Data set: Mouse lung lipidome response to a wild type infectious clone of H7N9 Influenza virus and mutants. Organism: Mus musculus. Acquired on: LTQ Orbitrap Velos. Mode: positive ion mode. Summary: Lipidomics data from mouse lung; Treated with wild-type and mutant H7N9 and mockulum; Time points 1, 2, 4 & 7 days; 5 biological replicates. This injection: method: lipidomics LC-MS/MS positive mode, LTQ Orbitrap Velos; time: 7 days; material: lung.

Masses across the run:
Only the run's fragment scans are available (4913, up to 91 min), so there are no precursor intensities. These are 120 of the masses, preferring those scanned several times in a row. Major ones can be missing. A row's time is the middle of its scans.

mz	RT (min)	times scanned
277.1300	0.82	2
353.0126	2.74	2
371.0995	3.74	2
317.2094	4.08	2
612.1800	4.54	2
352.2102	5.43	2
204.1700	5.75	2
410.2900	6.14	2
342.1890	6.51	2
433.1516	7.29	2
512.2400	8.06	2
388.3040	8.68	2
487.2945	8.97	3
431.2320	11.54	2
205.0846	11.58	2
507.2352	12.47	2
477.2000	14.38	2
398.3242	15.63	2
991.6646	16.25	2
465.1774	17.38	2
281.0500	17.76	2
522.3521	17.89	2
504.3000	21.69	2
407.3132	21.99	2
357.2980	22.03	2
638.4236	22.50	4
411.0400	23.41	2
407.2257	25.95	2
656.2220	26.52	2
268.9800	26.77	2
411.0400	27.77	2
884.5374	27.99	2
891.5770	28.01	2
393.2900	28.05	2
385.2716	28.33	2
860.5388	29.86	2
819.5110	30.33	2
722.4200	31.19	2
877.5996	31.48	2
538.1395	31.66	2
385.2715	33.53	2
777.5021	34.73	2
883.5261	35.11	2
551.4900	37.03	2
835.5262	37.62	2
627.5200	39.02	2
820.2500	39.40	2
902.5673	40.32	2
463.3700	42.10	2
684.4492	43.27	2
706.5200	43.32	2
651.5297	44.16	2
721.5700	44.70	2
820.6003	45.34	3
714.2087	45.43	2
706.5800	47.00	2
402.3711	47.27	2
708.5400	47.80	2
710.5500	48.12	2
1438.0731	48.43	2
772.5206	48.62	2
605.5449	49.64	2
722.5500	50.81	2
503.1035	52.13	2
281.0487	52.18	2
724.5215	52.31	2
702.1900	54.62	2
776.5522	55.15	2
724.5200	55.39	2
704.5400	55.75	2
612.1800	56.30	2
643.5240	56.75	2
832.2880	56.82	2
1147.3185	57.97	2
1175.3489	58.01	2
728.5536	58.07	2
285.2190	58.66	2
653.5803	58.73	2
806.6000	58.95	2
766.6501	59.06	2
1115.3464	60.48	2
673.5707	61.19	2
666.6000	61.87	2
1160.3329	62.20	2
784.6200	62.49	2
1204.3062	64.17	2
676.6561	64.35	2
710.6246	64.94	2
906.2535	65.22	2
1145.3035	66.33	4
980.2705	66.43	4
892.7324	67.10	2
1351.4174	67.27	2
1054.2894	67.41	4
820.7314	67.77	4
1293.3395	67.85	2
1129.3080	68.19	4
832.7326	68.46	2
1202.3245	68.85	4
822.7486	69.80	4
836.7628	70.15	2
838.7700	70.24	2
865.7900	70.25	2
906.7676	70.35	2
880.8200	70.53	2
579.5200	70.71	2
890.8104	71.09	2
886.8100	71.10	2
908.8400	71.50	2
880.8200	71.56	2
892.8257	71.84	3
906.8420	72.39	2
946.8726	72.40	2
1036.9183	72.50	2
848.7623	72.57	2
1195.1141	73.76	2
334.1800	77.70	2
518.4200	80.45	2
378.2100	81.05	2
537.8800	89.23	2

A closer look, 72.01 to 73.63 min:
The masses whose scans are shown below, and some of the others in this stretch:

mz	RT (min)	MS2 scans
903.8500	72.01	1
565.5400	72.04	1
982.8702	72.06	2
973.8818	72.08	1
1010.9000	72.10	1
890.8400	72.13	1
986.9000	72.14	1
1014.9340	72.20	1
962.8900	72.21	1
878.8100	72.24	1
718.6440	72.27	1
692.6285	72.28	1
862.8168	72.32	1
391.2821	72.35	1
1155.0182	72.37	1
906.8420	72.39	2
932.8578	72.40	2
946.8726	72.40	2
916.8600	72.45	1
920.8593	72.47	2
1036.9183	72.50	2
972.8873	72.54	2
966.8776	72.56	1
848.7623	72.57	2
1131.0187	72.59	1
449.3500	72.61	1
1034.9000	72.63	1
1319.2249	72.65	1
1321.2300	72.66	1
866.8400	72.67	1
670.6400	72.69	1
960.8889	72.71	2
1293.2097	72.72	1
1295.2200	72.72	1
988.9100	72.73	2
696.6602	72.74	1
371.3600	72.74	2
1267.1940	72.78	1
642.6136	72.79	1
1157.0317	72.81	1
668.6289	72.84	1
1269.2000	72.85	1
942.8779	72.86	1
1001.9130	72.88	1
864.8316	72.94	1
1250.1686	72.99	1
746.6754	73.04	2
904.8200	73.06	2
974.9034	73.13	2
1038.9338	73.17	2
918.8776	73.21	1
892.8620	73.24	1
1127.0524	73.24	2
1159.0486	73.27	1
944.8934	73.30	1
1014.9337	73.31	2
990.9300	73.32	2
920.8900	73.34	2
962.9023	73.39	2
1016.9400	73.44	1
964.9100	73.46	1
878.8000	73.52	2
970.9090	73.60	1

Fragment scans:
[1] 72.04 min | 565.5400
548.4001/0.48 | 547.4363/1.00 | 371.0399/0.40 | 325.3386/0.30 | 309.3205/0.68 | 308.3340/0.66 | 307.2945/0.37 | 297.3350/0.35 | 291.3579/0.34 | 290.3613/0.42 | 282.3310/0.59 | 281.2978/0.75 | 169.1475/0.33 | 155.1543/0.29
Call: Fragments with one fitting formula: 155.1543 C9H19N2+.

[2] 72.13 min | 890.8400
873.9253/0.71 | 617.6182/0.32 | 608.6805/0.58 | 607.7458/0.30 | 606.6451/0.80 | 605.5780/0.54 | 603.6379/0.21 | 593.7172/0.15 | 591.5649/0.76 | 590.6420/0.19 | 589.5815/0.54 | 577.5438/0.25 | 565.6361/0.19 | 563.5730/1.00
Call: Ion formula probably C57H110NO5+. The selected precursor is its M+2 isotope peak.

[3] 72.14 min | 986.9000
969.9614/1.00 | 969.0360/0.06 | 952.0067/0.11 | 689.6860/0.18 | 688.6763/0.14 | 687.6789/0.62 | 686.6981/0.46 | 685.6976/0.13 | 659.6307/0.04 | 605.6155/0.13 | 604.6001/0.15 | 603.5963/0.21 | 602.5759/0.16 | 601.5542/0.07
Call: Ion formula probably C63H118NO6+. The selected precursor is its M+2 isotope peak.

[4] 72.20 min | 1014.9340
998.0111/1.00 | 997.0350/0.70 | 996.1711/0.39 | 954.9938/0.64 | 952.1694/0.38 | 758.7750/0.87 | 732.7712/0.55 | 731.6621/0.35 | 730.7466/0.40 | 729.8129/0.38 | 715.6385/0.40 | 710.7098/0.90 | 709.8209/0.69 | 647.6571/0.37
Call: Ion formula probably C65H124NO6+.

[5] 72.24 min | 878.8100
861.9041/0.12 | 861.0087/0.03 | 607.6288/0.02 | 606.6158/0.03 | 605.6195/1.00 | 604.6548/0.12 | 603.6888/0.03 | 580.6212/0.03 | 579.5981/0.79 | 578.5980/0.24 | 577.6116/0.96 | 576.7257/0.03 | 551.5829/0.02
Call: Composition C55H108NO6+; not identified further. Likely class: Glycerolipids. A better scan would help confirm this.

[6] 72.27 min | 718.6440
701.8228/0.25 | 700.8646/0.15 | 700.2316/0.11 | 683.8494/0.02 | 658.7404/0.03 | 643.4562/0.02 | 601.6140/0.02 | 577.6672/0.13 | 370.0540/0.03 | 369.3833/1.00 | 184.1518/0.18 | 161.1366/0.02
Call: Ion formula probably C49H84NO2+. A better scan would help confirm this. Much of the strong signal is not assigned to this ion.

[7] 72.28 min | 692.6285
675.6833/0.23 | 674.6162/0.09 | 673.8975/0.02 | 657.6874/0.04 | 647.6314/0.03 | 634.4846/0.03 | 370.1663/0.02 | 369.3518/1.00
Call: Fragments are those of a cholesteryl ester. Mass fits CE 20:3, C47H78O2, as [M+NH4]+.

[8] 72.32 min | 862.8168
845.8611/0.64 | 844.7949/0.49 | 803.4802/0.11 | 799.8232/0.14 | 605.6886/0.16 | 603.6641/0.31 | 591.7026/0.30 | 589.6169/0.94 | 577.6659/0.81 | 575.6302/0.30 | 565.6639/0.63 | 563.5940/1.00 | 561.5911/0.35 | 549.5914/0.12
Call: Fragments: 561.5911 C39H77O+, 549.5914 C38H77O+. Ion formula probably C55H108NO5+.

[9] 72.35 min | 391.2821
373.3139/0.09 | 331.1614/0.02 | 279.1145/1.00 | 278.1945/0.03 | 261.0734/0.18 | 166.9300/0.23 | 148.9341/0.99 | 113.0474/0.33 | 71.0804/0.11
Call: Ion formula probably C24H39O4+. A better scan would help confirm this. Much of the strong signal is not assigned to this ion.

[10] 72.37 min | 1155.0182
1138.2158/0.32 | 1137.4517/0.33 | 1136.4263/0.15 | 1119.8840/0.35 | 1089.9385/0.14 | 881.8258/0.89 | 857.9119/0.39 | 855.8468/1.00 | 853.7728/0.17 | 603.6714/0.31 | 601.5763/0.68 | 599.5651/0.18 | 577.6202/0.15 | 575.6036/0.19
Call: Fragment formulas: 881.8258 C59H109O4+, 855.8468 C58H111O3+. Ion formula probably C73H136NO8+.

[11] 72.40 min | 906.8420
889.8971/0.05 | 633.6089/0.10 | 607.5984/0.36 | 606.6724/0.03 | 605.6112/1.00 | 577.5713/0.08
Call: Ion formula probably C57H112NO6+.

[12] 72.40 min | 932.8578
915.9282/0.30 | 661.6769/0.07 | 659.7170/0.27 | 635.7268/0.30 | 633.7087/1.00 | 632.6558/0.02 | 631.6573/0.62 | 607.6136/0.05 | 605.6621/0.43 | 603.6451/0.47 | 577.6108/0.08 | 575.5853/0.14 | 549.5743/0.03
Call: Ion formula probably C59H114NO6+.

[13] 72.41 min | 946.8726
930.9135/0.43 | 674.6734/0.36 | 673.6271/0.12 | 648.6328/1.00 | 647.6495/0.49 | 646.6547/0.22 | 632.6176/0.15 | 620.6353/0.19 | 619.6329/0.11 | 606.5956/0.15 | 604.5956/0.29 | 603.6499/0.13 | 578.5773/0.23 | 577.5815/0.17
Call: Assigned product ions: 673.6271 C41H85O6+, 619.6329 C42H83O2+. Ion formula probably C60H116NO6+.

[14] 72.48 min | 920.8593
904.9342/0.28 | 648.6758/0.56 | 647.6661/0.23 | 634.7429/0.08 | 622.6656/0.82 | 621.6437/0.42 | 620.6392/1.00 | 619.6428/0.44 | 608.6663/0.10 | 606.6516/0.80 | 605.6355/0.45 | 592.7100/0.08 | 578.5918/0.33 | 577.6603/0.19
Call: Assigned product ions: 647.6661 C44H87O2+, 608.6663 C41H86NO+, 606.6516 C41H84NO+, 577.6603 C41H85+. Ion formula probably C58H114NO6+.

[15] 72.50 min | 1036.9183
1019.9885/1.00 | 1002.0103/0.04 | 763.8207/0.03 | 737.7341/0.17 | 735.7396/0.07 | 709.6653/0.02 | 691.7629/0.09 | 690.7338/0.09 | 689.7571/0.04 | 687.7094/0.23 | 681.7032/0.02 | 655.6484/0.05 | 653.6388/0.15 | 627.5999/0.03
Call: Composition C67H122NO6+; not identified further. A better scan would help confirm this. Much of the strong signal is not assigned to this ion.

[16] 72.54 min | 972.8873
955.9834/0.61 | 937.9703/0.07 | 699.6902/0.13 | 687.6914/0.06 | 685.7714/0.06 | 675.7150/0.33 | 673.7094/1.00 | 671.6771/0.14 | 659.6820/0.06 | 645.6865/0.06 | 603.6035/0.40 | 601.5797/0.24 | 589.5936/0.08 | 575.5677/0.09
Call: Fragments: 645.6865 C45H89O+, 603.6035 C41H79O2+. Ion formula probably C62H118NO6+.

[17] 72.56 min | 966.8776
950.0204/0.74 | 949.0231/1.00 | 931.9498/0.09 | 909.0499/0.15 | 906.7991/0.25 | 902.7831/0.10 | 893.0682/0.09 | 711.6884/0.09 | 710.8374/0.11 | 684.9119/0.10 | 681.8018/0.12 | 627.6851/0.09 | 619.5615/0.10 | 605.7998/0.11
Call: Ion formula probably C63H116NO5+. Another ion of the same compound would help confirm this.

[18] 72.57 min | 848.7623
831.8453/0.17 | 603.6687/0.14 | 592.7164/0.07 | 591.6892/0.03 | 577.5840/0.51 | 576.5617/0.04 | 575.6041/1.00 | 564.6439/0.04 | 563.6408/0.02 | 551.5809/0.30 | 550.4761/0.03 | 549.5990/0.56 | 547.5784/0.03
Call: Composition C53H102NO6+; not identified further. A better scan would help confirm this.

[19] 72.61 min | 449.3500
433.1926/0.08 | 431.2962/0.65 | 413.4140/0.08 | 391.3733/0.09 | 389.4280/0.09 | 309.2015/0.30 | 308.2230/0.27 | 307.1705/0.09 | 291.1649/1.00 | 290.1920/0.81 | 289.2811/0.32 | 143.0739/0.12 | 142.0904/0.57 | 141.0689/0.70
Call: Fragments with one fitting formula: 141.0689 C11H9+.

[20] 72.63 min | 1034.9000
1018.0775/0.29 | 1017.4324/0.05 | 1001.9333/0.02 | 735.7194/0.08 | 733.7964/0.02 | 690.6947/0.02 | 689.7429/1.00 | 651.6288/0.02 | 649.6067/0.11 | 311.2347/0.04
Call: Ion formula probably C67H120NO6+. A better scan would help confirm this.

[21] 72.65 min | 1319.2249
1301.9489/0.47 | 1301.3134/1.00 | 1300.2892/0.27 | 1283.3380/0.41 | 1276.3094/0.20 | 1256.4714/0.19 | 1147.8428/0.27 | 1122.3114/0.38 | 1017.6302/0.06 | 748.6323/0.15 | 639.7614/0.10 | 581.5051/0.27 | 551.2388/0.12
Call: Ion formula probably C90H160NO4+. Another ion of the same compound would help confirm this.

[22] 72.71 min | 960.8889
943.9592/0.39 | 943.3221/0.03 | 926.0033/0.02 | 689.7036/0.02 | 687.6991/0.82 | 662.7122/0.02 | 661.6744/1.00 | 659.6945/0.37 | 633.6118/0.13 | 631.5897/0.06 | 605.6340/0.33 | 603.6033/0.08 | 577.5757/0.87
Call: Ion formula probably C61H118NO6+. A better scan would help confirm this.

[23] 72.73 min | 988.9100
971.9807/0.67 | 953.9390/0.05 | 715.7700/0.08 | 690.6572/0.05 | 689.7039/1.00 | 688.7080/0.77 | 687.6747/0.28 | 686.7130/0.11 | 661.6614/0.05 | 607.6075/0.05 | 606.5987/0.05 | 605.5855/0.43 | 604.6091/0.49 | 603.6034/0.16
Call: Ion formula probably C63H120NO6+. The selected precursor is its M+2 isotope peak.

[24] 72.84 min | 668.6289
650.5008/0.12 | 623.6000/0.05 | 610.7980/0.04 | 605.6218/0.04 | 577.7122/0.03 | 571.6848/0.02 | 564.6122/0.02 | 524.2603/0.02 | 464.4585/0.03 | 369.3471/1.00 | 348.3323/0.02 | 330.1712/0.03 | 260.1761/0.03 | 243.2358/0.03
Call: CE 18:1, C45H78O2, [M+NH4]+; cholesteryl ester by its class-specific fragments.

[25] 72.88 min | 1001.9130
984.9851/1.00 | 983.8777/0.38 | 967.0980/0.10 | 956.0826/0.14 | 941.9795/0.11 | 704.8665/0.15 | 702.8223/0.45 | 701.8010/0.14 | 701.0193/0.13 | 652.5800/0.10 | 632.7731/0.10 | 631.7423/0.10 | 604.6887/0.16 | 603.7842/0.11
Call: Ion formula probably C63H121N2O6+. Another ion of the same compound would help confirm this.

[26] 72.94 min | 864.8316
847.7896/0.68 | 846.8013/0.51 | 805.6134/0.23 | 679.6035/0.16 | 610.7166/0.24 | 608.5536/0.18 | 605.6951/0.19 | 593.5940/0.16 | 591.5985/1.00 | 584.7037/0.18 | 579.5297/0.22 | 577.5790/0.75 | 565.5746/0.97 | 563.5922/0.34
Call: Fragments: 605.6951 C43H89+, 579.5297 C37H71O4+. Ion formula probably C55H110NO5+.

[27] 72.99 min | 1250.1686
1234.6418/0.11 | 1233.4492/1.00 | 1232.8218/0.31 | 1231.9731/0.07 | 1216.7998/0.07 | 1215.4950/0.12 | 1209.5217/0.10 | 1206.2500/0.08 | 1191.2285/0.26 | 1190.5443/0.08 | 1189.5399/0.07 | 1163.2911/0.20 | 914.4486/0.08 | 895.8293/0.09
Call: Ion formula probably C86H153O4+. Another ion of the same compound would help confirm this. Much of the strong signal is not assigned to this ion.

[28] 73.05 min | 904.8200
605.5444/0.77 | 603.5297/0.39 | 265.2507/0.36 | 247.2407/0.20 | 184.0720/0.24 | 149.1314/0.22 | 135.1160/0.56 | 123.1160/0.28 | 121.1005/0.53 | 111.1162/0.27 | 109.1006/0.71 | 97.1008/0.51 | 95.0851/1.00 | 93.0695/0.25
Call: Fragment formulas: 605.5444 C39H73O4+, 109.1006 C8H13+, 95.0851 C7H11+. Ion formula probably C57H110NO6+.

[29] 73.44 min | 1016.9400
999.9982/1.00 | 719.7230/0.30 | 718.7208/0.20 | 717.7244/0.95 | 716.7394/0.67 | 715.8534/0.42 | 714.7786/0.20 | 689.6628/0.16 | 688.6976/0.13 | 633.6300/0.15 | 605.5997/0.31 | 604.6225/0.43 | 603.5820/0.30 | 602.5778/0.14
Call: Ion formula probably C65H124NO6+. The selected precursor is its M+2 isotope peak.

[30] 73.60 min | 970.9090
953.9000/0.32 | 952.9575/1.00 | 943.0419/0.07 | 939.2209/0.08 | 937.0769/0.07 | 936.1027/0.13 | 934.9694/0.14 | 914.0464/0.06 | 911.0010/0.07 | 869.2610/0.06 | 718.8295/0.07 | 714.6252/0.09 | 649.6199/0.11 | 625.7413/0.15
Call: Ion formula probably C63H120NO5+.

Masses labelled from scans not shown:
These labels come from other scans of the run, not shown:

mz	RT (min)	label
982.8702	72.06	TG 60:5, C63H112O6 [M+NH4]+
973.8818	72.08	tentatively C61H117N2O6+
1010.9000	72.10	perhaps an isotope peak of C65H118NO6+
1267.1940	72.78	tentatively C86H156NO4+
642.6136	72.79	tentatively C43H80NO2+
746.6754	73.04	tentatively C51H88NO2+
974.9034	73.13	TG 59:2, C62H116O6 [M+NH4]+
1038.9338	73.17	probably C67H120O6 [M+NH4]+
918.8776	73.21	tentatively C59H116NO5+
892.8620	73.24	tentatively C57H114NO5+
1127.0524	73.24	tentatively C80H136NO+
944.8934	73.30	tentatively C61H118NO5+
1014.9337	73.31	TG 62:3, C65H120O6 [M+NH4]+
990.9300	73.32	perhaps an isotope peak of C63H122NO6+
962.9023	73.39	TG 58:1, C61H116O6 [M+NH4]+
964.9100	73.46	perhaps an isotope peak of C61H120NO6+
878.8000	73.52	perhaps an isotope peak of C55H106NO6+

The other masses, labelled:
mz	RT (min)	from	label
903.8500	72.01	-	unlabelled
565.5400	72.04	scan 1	unlabelled
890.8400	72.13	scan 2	perhaps an isotope peak of C57H110NO5+
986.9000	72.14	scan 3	perhaps an isotope peak of C63H118NO6+
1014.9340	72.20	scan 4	tentatively C65H124NO6+
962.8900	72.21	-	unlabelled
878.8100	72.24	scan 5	probably C55H108NO6+
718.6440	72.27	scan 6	tentatively C49H84NO2+ (the spectrum may be mixed)
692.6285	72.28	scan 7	CE 20:3, C47H78O2 [M+NH4]+
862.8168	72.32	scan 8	tentatively C55H108NO5+
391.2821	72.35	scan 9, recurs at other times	tentatively C24H39O4+ (the spectrum may be mixed) (perhaps background, or a peak's tail)
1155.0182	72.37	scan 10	tentatively C73H136NO8+
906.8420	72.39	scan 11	tentatively C57H112NO6+
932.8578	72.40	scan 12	tentatively C59H114NO6+
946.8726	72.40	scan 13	tentatively C60H116NO6+
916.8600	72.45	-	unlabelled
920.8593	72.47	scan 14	tentatively C58H114NO6+
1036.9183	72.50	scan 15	probably C67H122NO6+ (the spectrum may be mixed)
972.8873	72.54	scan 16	tentatively C62H118NO6+
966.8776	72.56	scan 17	tentatively C63H116NO5+
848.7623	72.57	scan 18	probably C53H102NO6+
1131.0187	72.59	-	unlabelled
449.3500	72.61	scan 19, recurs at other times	unlabelled (perhaps background, or a peak's tail)
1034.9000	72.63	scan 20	tentatively C67H120NO6+
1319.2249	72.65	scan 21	tentatively C90H160NO4+
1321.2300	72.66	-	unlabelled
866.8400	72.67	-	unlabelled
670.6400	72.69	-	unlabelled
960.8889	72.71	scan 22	tentatively C61H118NO6+
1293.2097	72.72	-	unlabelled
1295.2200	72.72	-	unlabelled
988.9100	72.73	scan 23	perhaps an isotope peak of C63H120NO6+
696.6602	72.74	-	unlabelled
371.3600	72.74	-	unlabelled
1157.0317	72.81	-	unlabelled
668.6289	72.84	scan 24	CE 18:1, C45H78O2 [M+NH4]+
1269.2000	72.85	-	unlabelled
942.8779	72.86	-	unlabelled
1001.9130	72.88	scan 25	tentatively C63H121N2O6+
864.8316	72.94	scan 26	tentatively C55H110NO5+
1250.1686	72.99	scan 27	tentatively C86H153O4+ (the spectrum may be mixed)
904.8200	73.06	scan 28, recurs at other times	tentatively C57H110NO6+ (perhaps background, or a peak's tail)
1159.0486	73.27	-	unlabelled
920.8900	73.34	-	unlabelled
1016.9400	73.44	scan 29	perhaps an isotope peak of C65H124NO6+
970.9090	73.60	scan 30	tentatively C63H120NO5+